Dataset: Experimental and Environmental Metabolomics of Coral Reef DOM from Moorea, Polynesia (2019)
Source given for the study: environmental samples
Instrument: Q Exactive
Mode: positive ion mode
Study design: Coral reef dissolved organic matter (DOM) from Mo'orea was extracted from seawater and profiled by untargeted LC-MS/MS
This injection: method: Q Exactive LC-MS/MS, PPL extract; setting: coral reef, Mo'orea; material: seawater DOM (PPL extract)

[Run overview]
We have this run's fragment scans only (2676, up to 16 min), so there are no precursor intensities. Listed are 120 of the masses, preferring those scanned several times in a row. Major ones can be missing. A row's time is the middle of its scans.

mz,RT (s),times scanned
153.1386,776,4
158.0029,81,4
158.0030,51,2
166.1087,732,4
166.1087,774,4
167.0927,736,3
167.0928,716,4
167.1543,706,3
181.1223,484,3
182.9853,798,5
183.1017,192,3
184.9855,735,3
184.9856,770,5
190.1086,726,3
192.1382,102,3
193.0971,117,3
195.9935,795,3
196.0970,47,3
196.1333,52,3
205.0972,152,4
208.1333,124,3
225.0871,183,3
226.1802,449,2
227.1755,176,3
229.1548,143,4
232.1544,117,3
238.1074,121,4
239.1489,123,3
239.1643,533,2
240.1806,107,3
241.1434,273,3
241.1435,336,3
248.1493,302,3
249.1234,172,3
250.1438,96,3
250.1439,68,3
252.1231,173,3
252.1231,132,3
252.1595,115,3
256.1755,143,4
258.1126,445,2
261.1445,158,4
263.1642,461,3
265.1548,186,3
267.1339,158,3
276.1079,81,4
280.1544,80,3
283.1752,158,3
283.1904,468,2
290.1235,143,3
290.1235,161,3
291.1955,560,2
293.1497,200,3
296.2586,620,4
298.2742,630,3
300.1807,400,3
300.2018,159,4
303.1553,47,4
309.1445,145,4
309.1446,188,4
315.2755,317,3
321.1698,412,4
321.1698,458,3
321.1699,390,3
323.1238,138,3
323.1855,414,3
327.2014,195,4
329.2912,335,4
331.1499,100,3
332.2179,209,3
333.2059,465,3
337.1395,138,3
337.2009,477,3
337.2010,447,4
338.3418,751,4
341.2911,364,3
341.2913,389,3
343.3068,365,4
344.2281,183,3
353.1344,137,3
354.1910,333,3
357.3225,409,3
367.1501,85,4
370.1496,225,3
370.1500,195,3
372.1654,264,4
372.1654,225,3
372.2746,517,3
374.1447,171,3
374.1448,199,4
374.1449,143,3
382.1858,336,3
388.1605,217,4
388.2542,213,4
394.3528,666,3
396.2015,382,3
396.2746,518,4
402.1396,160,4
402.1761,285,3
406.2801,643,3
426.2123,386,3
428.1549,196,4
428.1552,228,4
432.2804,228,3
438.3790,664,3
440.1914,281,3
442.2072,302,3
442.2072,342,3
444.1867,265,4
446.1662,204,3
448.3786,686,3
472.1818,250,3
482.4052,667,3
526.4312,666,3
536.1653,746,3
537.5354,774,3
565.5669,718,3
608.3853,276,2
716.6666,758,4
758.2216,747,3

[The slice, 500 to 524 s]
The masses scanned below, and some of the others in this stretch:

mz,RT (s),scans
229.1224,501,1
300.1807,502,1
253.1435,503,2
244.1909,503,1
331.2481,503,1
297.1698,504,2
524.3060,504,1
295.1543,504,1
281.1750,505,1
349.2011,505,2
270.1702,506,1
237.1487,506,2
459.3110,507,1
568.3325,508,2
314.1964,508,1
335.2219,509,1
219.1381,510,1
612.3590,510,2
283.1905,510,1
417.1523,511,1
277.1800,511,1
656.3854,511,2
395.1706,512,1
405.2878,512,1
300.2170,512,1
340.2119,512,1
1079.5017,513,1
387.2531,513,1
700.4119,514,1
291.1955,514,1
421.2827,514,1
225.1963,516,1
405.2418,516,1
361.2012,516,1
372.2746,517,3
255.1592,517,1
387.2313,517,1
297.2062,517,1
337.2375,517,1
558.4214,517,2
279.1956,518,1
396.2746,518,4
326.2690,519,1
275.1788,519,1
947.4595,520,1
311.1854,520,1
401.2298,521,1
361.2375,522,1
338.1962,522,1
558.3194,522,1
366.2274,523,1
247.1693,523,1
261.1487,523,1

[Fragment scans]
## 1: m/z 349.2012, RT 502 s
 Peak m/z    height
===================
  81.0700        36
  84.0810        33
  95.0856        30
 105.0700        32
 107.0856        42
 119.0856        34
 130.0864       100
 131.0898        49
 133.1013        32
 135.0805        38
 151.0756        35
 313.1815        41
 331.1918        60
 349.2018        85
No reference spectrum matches. No formula scored well. Mass differences fit H2O to 331.1918. Small ions: 151.0756 C9H11O2+, 135.0805 C9H11O+, 133.1013 C10H13+, 130.0864 C6H12NO2+, 119.0856 C9H11+, 107.0856 C8H11+, 105.0700 C8H9+, 95.0856 C7H11+, 84.0810 C5H10N+, 81.0700 C6H9+. Possible markers: 84.0810 (lysine or pipecolate immonium).

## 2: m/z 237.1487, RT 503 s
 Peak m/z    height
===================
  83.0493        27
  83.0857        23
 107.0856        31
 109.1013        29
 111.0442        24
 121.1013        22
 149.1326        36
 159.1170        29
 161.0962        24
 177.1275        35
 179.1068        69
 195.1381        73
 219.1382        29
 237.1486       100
Likely formula C14H20O3 ([M+H]+, ion C14H21O3+). Estimated probability 0.78.
Annotated peaks: 83.0493: C5H7O+; 83.0857: C6H11+; 107.0856: C8H11+; 109.1013: C8H13+; 111.0442: C6H7O2+; 121.1013: C9H13+; 149.1326: C11H17+ (C3H4O3 lost); 159.1170: C12H15+ (C2H6O3 lost); 161.0962: C11H13O+ (C3H8O2 lost); 177.1275: C12H17O+ (C2H4O2 lost); 179.1068: C11H15O2+ (C3H6O lost); 195.1381: C12H19O2+ (C2H2O lost); 219.1382: C14H19O2+ (H2O lost); 237.1486: C14H21O3+ precursor

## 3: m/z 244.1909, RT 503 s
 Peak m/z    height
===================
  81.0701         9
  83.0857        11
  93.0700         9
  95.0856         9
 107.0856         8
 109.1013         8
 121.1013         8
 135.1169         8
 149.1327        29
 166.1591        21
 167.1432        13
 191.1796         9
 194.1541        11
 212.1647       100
Likely formula C13H25NO3 ([M+H]+, ion C13H26NO3+). Estimated probability 0.99. Class: Fatty Acyls.
Annotated peaks: 81.0701: C6H9+; 83.0857: C6H11+; 93.0700: C7H9+; 95.0856: C7H11+; 107.0856: C8H11+; 109.1013: C8H13+; 121.1013: C9H13+; 135.1169: C10H15+; 149.1327: C11H17+; 166.1591: C11H20N+ (C2H6O3 lost); 167.1432: C11H19O+ (C2H7NO2 lost); 194.1541: C12H20NO+; 212.1647: C12H22NO2+ (CH4O lost)

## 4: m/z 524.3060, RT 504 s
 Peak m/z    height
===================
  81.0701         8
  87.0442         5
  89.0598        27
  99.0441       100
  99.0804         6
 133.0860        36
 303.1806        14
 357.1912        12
Likely formula C24H42O11 ([M+NH4]+, ion C24H46NO11+). Estimated probability 0.97. Class: Organooxygen compounds.
Annotated peaks: 81.0701: C6H9+; 87.0442: C4H7O2+; 89.0598: C4H9O2+; 99.0441: C5H7O2+; 99.0804: C6H11O+; 133.0860: C6H13O3+; 303.1806: C15H27O6+

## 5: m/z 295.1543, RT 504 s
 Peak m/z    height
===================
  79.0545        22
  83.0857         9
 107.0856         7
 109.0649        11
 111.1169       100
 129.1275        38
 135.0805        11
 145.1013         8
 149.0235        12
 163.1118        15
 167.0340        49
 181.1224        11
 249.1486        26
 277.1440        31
Likely formula C16H22O5 ([M+H]+, ion C16H23O5+). Estimated probability 0.99. Class: Benzene and substituted derivatives.
Annotated peaks: 79.0545: C6H7+; 83.0857: C6H11+; 107.0856: C8H11+; 109.0649: C7H9O+; 111.1169: C8H15+; 129.1275: C8H17O+; 135.0805: C9H11O+; 145.1013: C11H13+; 149.0235: C8H5O3+; 163.1118: C11H15O+; 167.0340: C8H7O4+; 181.1224: C11H17O2+; 249.1486: C15H21O3+ (CH2O2 lost); 277.1440: C16H21O4+ (H2O lost)

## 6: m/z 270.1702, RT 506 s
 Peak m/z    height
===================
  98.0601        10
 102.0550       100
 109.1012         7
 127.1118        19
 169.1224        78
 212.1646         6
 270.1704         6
Likely formula C14H23NO4 ([M+H]+, ion C14H24NO4+). Estimated probability 0.91. Class: Carboxylic acids and derivatives.
Annotated peaks: 98.0601: C5H8NO+; 102.0550: C4H8NO2+; 109.1012: C8H13+; 127.1118: C8H15O+; 169.1224: C10H17O2+; 212.1646: C12H22NO2+ (C2H2O2 lost); 270.1704: C14H24NO4+ precursor

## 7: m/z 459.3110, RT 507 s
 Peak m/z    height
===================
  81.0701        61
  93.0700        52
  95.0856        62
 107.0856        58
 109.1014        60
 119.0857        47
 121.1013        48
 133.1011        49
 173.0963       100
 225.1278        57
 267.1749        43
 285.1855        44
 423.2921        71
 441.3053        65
Best ion formula, uncertain: C28H43O5+. Estimated probability 0.61.
Annotated peaks: 81.0701: C6H9+; 93.0700: C7H9+; 95.0856: C7H11+; 107.0856: C8H11+; 109.1014: C8H13+; 119.0857: C9H11+; 121.1013: C9H13+; 133.1011: C10H13+; 173.0963: C12H13O+; 225.1278: C16H17O+; 267.1749: C19H23O+; 285.1855: C19H25O2+
Chance of each structure for C28H42O5 [M+H]+: Sominone, CC1=C(CO)C(=O)OC(C(C)C2CCC3C4CC=C5CC(O)CC(O)C5(C)C4CCC23C)C1, p=0.14; other, p=0.86

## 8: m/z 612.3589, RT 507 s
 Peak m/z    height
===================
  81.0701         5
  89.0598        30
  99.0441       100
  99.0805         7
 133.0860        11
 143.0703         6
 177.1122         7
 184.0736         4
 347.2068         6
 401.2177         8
Likely formula C28H50O13 ([M+NH4]+, ion C28H54NO13+). Estimated probability 0.97. Class: Carboxylic acids and derivatives.
Annotated peaks: 81.0701: C6H9+; 89.0598: C4H9O2+; 99.0441: C5H7O2+; 99.0805: C6H11O+; 133.0860: C6H13O3+; 143.0703: C7H11O3+; 177.1122: C8H17O4+; 347.2068: C17H31O7+

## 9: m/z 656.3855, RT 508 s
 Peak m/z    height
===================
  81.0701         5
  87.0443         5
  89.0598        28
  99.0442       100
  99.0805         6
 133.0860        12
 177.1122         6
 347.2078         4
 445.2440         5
Likely formula C30H54O14 ([M+NH4]+, ion C30H58NO14+). Estimated probability 0.98. Class: Carboxylic acids and derivatives.
Annotated peaks: 81.0701: C6H9+; 87.0443: C4H7O2+; 89.0598: C4H9O2+; 99.0442: C5H7O2+; 99.0805: C6H11O+; 133.0860: C6H13O3+; 177.1122: C8H17O4+

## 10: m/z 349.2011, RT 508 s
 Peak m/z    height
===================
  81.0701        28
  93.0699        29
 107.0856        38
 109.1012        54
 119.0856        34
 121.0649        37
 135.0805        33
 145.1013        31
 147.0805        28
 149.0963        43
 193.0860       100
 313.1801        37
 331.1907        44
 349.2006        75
Likely formula C20H28O5 ([M+H]+, ion C20H29O5+). Estimated probability 0.89.
Annotated peaks: 81.0701: C6H9+; 93.0699: C7H9+; 107.0856: C8H11+; 109.1012: C8H13+; 119.0856: C9H11+; 121.0649: C8H9O+; 135.0805: C9H11O+; 145.1013: C11H13+; 147.0805: C10H11O+; 149.0963: C10H13O+; 193.0860: C11H13O3+; 313.1801: C20H25O3+ (2 H2O lost); 331.1907: C20H27O4+ (H2O lost); 349.2006: C20H29O5+ precursor

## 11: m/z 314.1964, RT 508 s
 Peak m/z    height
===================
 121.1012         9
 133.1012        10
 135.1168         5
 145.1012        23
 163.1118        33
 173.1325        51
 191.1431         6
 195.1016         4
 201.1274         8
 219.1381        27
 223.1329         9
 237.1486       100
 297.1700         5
Composition C16H28NO5+; not identified further. Estimated probability 1.00.
Annotated peaks: 121.1012: C9H13+; 133.1012: C10H13+; 135.1168: C10H15+; 145.1012: C11H13+; 163.1118: C11H15O+; 173.1325: C13H17+; 191.1431: C13H19O+; 195.1016: C11H15O3+; 201.1274: C14H17O+; 219.1381: C14H19O2+; 223.1329: C13H19O3+ (C3H9NO2 lost); 237.1486: C14H21O3+ (C2H7NO2 lost); 297.1700: C16H25O5+ (NH3 lost)

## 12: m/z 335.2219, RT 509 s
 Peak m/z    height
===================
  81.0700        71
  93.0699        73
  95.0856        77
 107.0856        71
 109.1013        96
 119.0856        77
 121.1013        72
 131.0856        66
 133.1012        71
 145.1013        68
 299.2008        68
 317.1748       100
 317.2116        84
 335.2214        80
Likely formula C20H30O4 ([M+H]+, ion C20H31O4+). Estimated probability 0.84.
Annotated peaks: 81.0700: C6H9+; 93.0699: C7H9+; 95.0856: C7H11+; 107.0856: C8H11+; 109.1013: C8H13+; 119.0856: C9H11+; 121.1013: C9H13+; 131.0856: C10H11+; 133.1012: C10H13+; 145.1013: C11H13+; 299.2008: C20H27O2+ (2 H2O lost); 317.2116: C20H29O3+ (H2O lost); 335.2214: C20H31O4+ precursor
Chance of each structure for C20H30O4 [M+H]+: trochelioid B, CC1=CCCC(C)(O)C(O)CCC(C)=CC2OC(=O)C(C)=C2CC1, p=0.06; Stachatranone C, CC1=CC(O)C(O)C(C)=CCC2(C)OC(=O)C=C(C(C)C)C2CC1, p=0.05; C=C1CCC2(O)C(=C)COC2C=C(C)CCC(O)C2(C)CCC1O2, p=0.04; C=C1CCC2(O)C(=C)COC2C=C(C)CCC2OC1CCC2(C)O, p=0.04; other, p=0.81

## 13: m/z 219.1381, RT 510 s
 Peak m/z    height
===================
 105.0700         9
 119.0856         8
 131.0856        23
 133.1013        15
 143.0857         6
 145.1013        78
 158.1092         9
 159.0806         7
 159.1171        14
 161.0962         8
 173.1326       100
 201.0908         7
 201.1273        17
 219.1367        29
Composition C14H19O2+; not identified further. Estimated probability 1.00.
Annotated peaks: 105.0700: C8H9+; 119.0856: C9H11+; 131.0856: C10H11+ (C4H8O2 lost); 133.1013: C10H13+ (C4H6O2 lost); 143.0857: C11H11+ (C3H8O2 lost); 145.1013: C11H13+ (C3H6O2 lost); 159.0806: C11H11O+ (C3H8O lost); 159.1171: C12H15+ (C2H4O2 lost); 161.0962: C11H13O+ (C3H6O lost); 173.1326: C13H17+ (CH2O2 lost); 201.1273: C14H17O+ (H2O lost); 219.1367: C14H19O2+ precursor

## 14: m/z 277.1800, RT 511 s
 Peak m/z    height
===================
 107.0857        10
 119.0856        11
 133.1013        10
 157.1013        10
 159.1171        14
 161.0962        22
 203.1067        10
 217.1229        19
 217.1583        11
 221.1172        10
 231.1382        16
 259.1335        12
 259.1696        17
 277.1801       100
Composition C17H25O3+; not identified further. Estimated probability 0.99.
Annotated peaks: 107.0857: C8H11+; 119.0856: C9H11+; 133.1013: C10H13+; 157.1013: C12H13+; 159.1171: C12H15+; 161.0962: C11H13O+; 203.1067: C13H15O2+ (C4H10O lost); 217.1229: C14H17O2+ (C3H8O lost); 217.1583: C15H21O+ (C2H4O2 lost); 221.1172: C13H17O3+ (C4H8 lost); 231.1382: C15H19O2+ (C2H6O lost); 259.1696: C17H23O2+ (H2O lost); 277.1801: C17H25O3+ precursor

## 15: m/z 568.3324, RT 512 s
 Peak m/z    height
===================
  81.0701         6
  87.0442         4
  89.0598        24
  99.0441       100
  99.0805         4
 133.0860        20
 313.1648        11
Likely formula C26H46O12 ([M+NH4]+, ion C26H50NO12+). Estimated probability 0.94. Class: Carboxylic acids and derivatives.
Annotated peaks: 81.0701: C6H9+; 87.0442: C4H7O2+; 89.0598: C4H9O2+; 99.0441: C5H7O2+; 99.0805: C6H11O+; 133.0860: C6H13O3+

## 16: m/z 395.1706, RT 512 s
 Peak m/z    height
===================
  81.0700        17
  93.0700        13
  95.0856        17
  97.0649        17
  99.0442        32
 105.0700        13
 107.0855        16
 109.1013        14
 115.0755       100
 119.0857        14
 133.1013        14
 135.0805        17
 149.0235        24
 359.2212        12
Likely formula C20H26O8 ([M+H]+, ion C20H27O8+). This scan alone may not settle the call. Estimated probability 0.78.
Annotated peaks: 81.0700: C6H9+; 93.0700: C7H9+; 95.0856: C7H11+; 97.0649: C6H9O+; 99.0442: C5H7O2+; 105.0700: C8H9+; 107.0855: C8H11+; 109.1013: C8H13+; 115.0755: C6H11O2+; 119.0857: C9H11+; 133.1013: C10H13+; 135.0805: C9H11O+; 149.0235: C8H5O3+

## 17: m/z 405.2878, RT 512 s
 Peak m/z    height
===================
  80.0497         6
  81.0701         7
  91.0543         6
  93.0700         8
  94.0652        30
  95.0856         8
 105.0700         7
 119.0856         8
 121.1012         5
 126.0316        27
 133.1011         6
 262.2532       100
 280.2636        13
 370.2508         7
Best ion formula, uncertain: C20H42N2O4P+. Estimated probability 0.54.
Annotated peaks: 80.0497: C5H6N+; 81.0701: C6H9+; 91.0543: C7H7+; 93.0700: C7H9+; 94.0652: C6H8N+; 95.0856: C7H11+; 105.0700: C8H9+; 119.0856: C9H11+; 121.1012: C9H13+; 126.0316: C2H9NO3P+; 133.1011: C10H13+; 262.2532: C18H32N+; 280.2636: C18H34NO+; 370.2508: C20H37NO3P+ (H2O + NH3 lost)
Chance of each structure for C20H41N2O4P [M+H]+: CCCCCCCCCC=CCCC=CC(O)C(N)COP(=O)(O)CCN (in silico), p=0.13; other, p=0.87

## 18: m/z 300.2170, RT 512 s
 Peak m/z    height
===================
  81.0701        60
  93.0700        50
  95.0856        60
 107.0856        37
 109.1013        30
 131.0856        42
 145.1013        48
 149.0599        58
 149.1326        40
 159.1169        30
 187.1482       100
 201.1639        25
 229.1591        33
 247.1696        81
Best ion formula, uncertain: C16H30NO4+. Estimated probability 0.87.
Annotated peaks: 81.0701: C6H9+; 93.0700: C7H9+; 95.0856: C7H11+; 107.0856: C8H11+; 109.1013: C8H13+; 131.0856: C10H11+; 145.1013: C11H13+; 149.0599: C9H9O2+; 149.1326: C11H17+; 159.1169: C12H15+; 187.1482: C14H19+; 201.1639: C15H21+; 229.1591: C16H21O+; 247.1696: C16H23O2+ (2 H2O + NH3 lost)

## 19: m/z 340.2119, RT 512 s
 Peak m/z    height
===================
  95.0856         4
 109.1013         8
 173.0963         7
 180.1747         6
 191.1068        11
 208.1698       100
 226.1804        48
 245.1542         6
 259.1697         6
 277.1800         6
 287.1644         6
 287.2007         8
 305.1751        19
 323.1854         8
Composition C18H30NO5+; not identified further. Estimated probability 0.97.
Annotated peaks: 95.0856: C7H11+; 109.1013: C8H13+; 173.0963: C12H13O+; 180.1747: C12H22N+; 191.1068: C12H15O2+; 208.1698: C13H22NO+; 226.1804: C13H24NO2+; 245.1542: C16H21O2+; 259.1697: C17H23O2+; 277.1800: C17H25O3+ (CH5NO2 lost); 287.1644: C18H23O3+ (2 H2O + NH3 lost); 305.1751: C18H25O4+ (H2O + NH3 lost); 323.1854: C18H27O5+ (NH3 lost)

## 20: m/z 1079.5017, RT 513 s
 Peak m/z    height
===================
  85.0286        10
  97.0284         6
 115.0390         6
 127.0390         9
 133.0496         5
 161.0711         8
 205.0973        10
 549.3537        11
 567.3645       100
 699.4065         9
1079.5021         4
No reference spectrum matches. No formula scored well. Small ions: 127.0390 C6H7O3+, 115.0390 C5H7O3+, 97.0284 C5H5O2+, 85.0286 C4H5O2+.

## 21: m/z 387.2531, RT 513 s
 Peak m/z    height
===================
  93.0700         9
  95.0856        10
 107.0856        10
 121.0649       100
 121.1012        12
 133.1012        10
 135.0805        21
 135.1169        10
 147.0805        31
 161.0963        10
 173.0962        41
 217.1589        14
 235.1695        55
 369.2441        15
Likely formula C24H34O4 ([M+H]+, ion C24H35O4+). Estimated probability 0.97. Class: Steroids and steroid derivatives.
Annotated peaks: 93.0700: C7H9+; 95.0856: C7H11+; 107.0856: C8H11+; 121.0649: C8H9O+; 121.1012: C9H13+; 133.1012: C10H13+; 135.0805: C9H11O+; 135.1169: C10H15+; 147.0805: C10H11O+; 161.0963: C11H13O+; 173.0962: C12H13O+; 217.1589: C15H21O+; 235.1695: C15H23O2+
Chance of each structure for C24H34O4 [M+H]+: 7alpha-Hydroxy-3-oxochola-1,4-dien-24-oic Acid, CC(CCC(=O)O)C1CCC2C3C(O)CC4=CC(=O)C=CC4(C)C3CCC12C, p=0.18; CC12C=CC(=O)C=C1CCC1C2CCC2(C)C(C(CO)CCC(=O)O)CCC12, p=0.06; other, p=0.76

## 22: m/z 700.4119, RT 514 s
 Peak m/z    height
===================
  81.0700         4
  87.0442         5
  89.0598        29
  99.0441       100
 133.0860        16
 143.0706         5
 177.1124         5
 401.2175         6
Likely formula C32H58O15 ([M+NH4]+, ion C32H62NO15+). Estimated probability 0.99. Class: Carboxylic acids and derivatives.
Annotated peaks: 81.0700: C6H9+; 87.0442: C4H7O2+; 89.0598: C4H9O2+; 99.0441: C5H7O2+; 133.0860: C6H13O3+; 143.0706: C7H11O3+; 177.1124: C8H17O4+

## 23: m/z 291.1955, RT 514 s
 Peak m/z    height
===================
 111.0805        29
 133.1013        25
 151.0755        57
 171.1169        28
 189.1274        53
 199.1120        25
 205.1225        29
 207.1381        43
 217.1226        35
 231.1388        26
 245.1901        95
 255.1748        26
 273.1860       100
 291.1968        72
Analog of parthenolide (C=C1C(=O)OC2C1CCC(C)=CCCC1(C)OC21); mass difference +42.0470, +C3H6. Likely C18H26O3, observed as [M+H]+. The scaffold is a hypothesis.
Annotated peaks: 133.1013: C10H13+; 151.0755: C9H11O2+; 171.1169: C13H15+; 189.1274: C13H17O+; 217.1226: C14H17O2+ (C4H10O lost); 231.1388: C15H19O2+ (C3H8O lost); 245.1901: C17H25O+ (CH2O2 lost); 255.1748: C18H23O+ (2 H2O lost); 273.1860: C18H25O2+ (H2O lost); 291.1968: C18H27O3+ precursor

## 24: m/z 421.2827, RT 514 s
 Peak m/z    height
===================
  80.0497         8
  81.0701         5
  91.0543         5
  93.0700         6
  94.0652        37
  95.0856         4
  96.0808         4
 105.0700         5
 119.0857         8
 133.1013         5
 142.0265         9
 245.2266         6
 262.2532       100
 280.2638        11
Likely formula C20H41N2O5P ([M+H]+, ion C20H42N2O5P+). Estimated probability 0.98.
Annotated peaks: 80.0497: C5H6N+; 81.0701: C6H9+; 91.0543: C7H7+; 93.0700: C7H9+; 94.0652: C6H8N+; 95.0856: C7H11+; 96.0808: C6H10N+; 105.0700: C8H9+; 119.0857: C9H11+; 133.1013: C10H13+; 142.0265: C2H9NO4P+; 245.2266: C18H29+; 262.2532: C18H32N+; 280.2638: C18H34NO+
Chance of each structure for C20H41N2O5P [M+H]+: CCCCCCCCCC=CCCC=CC(O)C(N)COP(=O)(O)OCCN (in silico), p=0.16; other, p=0.84

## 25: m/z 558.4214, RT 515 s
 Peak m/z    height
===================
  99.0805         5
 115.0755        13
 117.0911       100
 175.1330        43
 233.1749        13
Tentatively PPG (9), CC(O)COC(C)COC(C)COC(C)COC(C)COC(C)COC(C)COC(C)COC(C)CO (C27H56O10, [M+NH4]+). Estimated probability 0.66. Class: Organooxygen compounds.
Annotated peaks: 99.0805: C6H11O+; 115.0755: C6H11O2+; 117.0911: C6H13O2+; 175.1330: C9H19O3+; 233.1749: C12H25O4+
Chance of each structure for C27H56O10 [M+NH4]+: PPG (9), CC(O)COC(C)COC(C)COC(C)COC(C)COC(C)COC(C)COC(C)COC(C)CO, p=0.66; other, p=0.34

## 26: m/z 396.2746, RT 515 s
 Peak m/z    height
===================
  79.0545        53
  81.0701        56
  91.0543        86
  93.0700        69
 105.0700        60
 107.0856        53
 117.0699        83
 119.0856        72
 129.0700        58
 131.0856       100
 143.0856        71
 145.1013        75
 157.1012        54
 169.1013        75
Likely formula C22H34O5 ([M+NH4]+, ion C22H38NO5+). Estimated probability 0.90.
Annotated peaks: 79.0545: C6H7+; 81.0701: C6H9+; 91.0543: C7H7+; 93.0700: C7H9+; 105.0700: C8H9+; 107.0856: C8H11+; 117.0699: C9H9+; 119.0856: C9H11+; 129.0700: C10H9+; 131.0856: C10H11+; 143.0856: C11H11+; 145.1013: C11H13+; 157.1012: C12H13+; 169.1013: C13H13+

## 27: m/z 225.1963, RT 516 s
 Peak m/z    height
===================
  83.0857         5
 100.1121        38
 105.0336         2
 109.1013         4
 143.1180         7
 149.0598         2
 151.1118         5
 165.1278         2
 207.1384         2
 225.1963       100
[M+H]+ of C13H24N2O: Dicyclohexylurea, O=C(NC1CCCCC1)NC1CCCCC1. Estimated probability 0.92. Class: Organic carbonic acids and derivatives.
Annotated peaks: 83.0857: C6H11+ (piece *C1CCCCC1); 100.1121: C6H14N+ (piece *NC1CCCCC1); 105.0336: C7H5O+; 109.1013: C8H13+; 143.1180: C7H15N2O+ (piece *NC(=O)NC1CCCCC1); 151.1118: C10H15O+ (C3H10N2 lost); 165.1278: C11H17O+ (C2H8N2 lost); 225.1963: C13H25N2O+ precursor
Chance of each structure for C13H24N2O [M+H]+: Dicyclohexylurea, O=C(NC1CCCCC1)NC1CCCCC1, p=0.92; other, p=0.08

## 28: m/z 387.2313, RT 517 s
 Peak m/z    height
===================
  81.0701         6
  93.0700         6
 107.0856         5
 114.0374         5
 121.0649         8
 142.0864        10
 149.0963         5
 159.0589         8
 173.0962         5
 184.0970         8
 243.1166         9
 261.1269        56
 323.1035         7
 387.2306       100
Composition C19H35N2O4S+; not identified further. Another ion of the same compound would help confirm this. Estimated probability 0.96.
Annotated peaks: 81.0701: C6H9+; 93.0700: C7H9+; 107.0856: C8H11+; 114.0374: C5H8NS+; 121.0649: C8H9O+; 142.0864: C7H12NO2+; 149.0963: C10H13O+; 159.0589: C6H11N2OS+; 173.0962: C12H13O+; 184.0970: C9H14NO3+; 243.1166: C11H19N2O2S+; 261.1269: C11H21N2O3S+; 387.2306: C19H35N2O4S+ precursor

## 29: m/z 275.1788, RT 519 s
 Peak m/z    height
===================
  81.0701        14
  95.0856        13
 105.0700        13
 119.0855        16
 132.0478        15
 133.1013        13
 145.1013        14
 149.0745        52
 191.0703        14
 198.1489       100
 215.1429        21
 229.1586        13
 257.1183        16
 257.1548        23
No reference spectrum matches. Ranked ion formulas (unconfirmed): C13H27N2O2S+, score 0.12. Small ions: 145.1013 C11H13+, 133.1013 C10H13+, 119.0855 C9H11+, 105.0700 C8H9+, 95.0856 C7H11+, 81.0701 C6H9+.

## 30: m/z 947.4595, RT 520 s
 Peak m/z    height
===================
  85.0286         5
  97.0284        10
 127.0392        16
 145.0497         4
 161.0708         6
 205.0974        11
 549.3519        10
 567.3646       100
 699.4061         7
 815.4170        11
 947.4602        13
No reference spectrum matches. No formula scored well. Mass differences fit C5H8O4 to 815.4170. Small ions: 161.0708 C9H9N2O+, 127.0392 C6H7O3+, 97.0284 C5H5O2+.

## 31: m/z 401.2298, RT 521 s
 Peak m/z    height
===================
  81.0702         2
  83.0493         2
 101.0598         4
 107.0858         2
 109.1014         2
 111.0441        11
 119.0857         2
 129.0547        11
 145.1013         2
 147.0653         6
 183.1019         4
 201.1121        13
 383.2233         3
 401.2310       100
Appears at about the same time as scan 26, and the two masses fit one molecule, C22H34O5, as [M+NH4]+ there and [M+Na]+ here. Without that clue: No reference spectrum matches. Ranked ion formulas (unconfirmed): C17H38O8P+, score 0.17. Small ions: 147.0653 C6H11O4+, 145.1013 C11H13+, 129.0547 C6H9O3+, 119.0857 C9H11+, 111.0441 C6H7O2+, 109.1014 C8H13+, 107.0858 C8H11+, 101.0598 C5H9O2+, 83.0493 C5H7O+, 81.0702 C6H9+.

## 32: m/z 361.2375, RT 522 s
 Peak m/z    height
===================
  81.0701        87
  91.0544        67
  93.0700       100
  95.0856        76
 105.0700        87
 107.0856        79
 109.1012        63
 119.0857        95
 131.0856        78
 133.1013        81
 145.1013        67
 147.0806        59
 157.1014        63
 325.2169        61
Elutes with scan 26, and together they fit one molecule, C22H34O5, as [M+NH4]+ there and [M+H-H2O]+ here. The ion is then C22H33O4+.
Annotated peaks: 81.0701: C6H9+; 91.0544: C7H7+; 93.0700: C7H9+; 95.0856: C7H11+; 105.0700: C8H9+; 107.0856: C8H11+; 109.1012: C8H13+; 119.0857: C9H11+; 131.0856: C10H11+; 133.1013: C10H13+; 145.1013: C11H13+; 147.0806: C10H11O+; 157.1014: C12H13+; 325.2169: C22H29O2+ (2 H2O lost)

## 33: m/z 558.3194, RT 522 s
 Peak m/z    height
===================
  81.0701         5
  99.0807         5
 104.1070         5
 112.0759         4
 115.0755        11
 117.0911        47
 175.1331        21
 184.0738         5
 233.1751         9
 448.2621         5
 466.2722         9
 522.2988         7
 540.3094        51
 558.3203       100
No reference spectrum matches. Ranked ion formulas (unconfirmed): C28H49NO8P+, score 0.77; C33H45NNaO5+, score 0.19. The first would be C28H48NO8P as [M+H]+. Assuming C28H49NO8P+: peaks explained: 540.3094 C28H47NO7P+, 522.2988 C28H45NO6P+, 466.2722 C25H41NO5P+, 448.2621 C25H39NO4P+, 233.1751 C12H25O4+, 184.0738 C5H15NO4P+, 175.1331 C9H19O3+, 117.0911 C6H13O2+, 115.0755 C6H11O2+, 112.0759 C6H10NO+, 104.1070 C5H14NO+, 99.0807 C6H11O+, 81.0701 C6H9+. Mass differences fit H2O to 540.3094, 2 H2O to 522.2988.

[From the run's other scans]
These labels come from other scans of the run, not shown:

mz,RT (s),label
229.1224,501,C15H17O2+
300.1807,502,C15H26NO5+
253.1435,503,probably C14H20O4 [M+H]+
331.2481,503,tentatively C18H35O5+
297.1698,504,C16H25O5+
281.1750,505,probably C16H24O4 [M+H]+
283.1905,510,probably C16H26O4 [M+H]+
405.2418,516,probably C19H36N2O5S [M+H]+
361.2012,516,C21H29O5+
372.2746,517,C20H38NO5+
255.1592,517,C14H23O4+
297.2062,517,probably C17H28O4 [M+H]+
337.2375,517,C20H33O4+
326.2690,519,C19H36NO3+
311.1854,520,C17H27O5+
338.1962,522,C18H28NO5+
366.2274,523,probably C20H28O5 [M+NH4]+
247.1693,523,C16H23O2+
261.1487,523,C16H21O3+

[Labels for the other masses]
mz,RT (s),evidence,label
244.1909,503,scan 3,probably C13H25NO3 [M+H]+
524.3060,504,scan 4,"probably C24H42O11 [M+NH4]+, in a PEG-type series, so probably a contaminant"
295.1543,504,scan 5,probably C16H22O5 [M+H]+
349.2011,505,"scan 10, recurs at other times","probably C20H28O5 [M+H]+ (perhaps background, or a peak's tail)"
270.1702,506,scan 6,probably C14H23NO4 [M+H]+
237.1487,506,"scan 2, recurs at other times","probably C14H20O3 [M+H]+ (perhaps background, or a peak's tail)"
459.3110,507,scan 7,tentatively C28H43O5+
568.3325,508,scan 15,"probably C26H46O12 [M+NH4]+, in a PEG-type series, so probably a contaminant"
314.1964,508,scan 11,C16H28NO5+
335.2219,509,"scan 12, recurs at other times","probably C20H30O4 [M+H]+ (perhaps background, or a peak's tail)"
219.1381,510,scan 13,C14H19O2+
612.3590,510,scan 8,"probably C28H50O13 [M+NH4]+, in a PEG-type series, so probably a contaminant"
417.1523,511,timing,probably [M+Na]+ of the molecule that gives 395.1706 (C20H26O8)
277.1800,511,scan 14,C17H25O3+
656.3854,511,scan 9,"probably C30H54O14 [M+NH4]+, in a PEG-type series, so probably a contaminant"
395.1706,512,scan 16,probably C20H26O8 [M+H]+
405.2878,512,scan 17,tentatively C20H42N2O4P+
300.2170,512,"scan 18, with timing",probably [M+NH4]+ of the molecule that gives 283.1905 (C16H26O4)
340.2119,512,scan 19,C18H30NO5+
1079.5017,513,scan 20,unlabelled
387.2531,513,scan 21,probably C24H34O4 [M+H]+
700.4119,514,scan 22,"probably C32H58O15 [M+NH4]+, in a PEG-type series, so probably a contaminant"
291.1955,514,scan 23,probably C18H26O3 [M+H]+
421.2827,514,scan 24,probably C20H41N2O5P [M+H]+
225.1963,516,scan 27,"Dicyclohexylurea, C13H24N2O [M+H]+, usually a lab contaminant"
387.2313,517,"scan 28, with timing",probably [M+H-H2O]+ of the molecule that gives 405.2418 (C19H36N2O5S)
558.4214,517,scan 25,"tentatively PPG (9), C27H56O10 [M+NH4]+, usually a lab contaminant"
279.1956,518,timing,probably [M+H-H2O]+ of the molecule that gives 297.2062 (C17H28O4)
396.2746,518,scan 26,probably C22H34O5 [M+NH4]+
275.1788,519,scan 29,unlabelled
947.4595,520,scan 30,unlabelled
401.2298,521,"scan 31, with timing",probably [M+Na]+ of the molecule that gives 396.2746 (C22H34O5)
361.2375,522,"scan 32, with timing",probably [M+H-H2O]+ of the molecule that gives 396.2746 (C22H34O5)
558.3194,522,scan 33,unlabelled

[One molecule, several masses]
- At 510 s, 2 masses probably come from one molecule, C16H26O4: 283.1905 [M+H]+ and 300.2170 [M+NH4]+.
- At 512 s, 2 masses probably come from one molecule, C20H26O8: 395.1706 [M+H]+ and 417.1523 [M+Na]+.
- At 516 s, 2 masses probably come from one molecule, C19H36N2O5S: 405.2418 [M+H]+ and 387.2313 [M+H-H2O]+.
- At 517 s, 2 masses probably come from one molecule, C17H28O4: 297.2062 [M+H]+ and 279.1956 [M+H-H2O]+.
- At 518 s, 3 masses probably come from one molecule, C22H34O5: 396.2746 [M+NH4]+, 401.2298 [M+Na]+ and 361.2375 [M+H-H2O]+.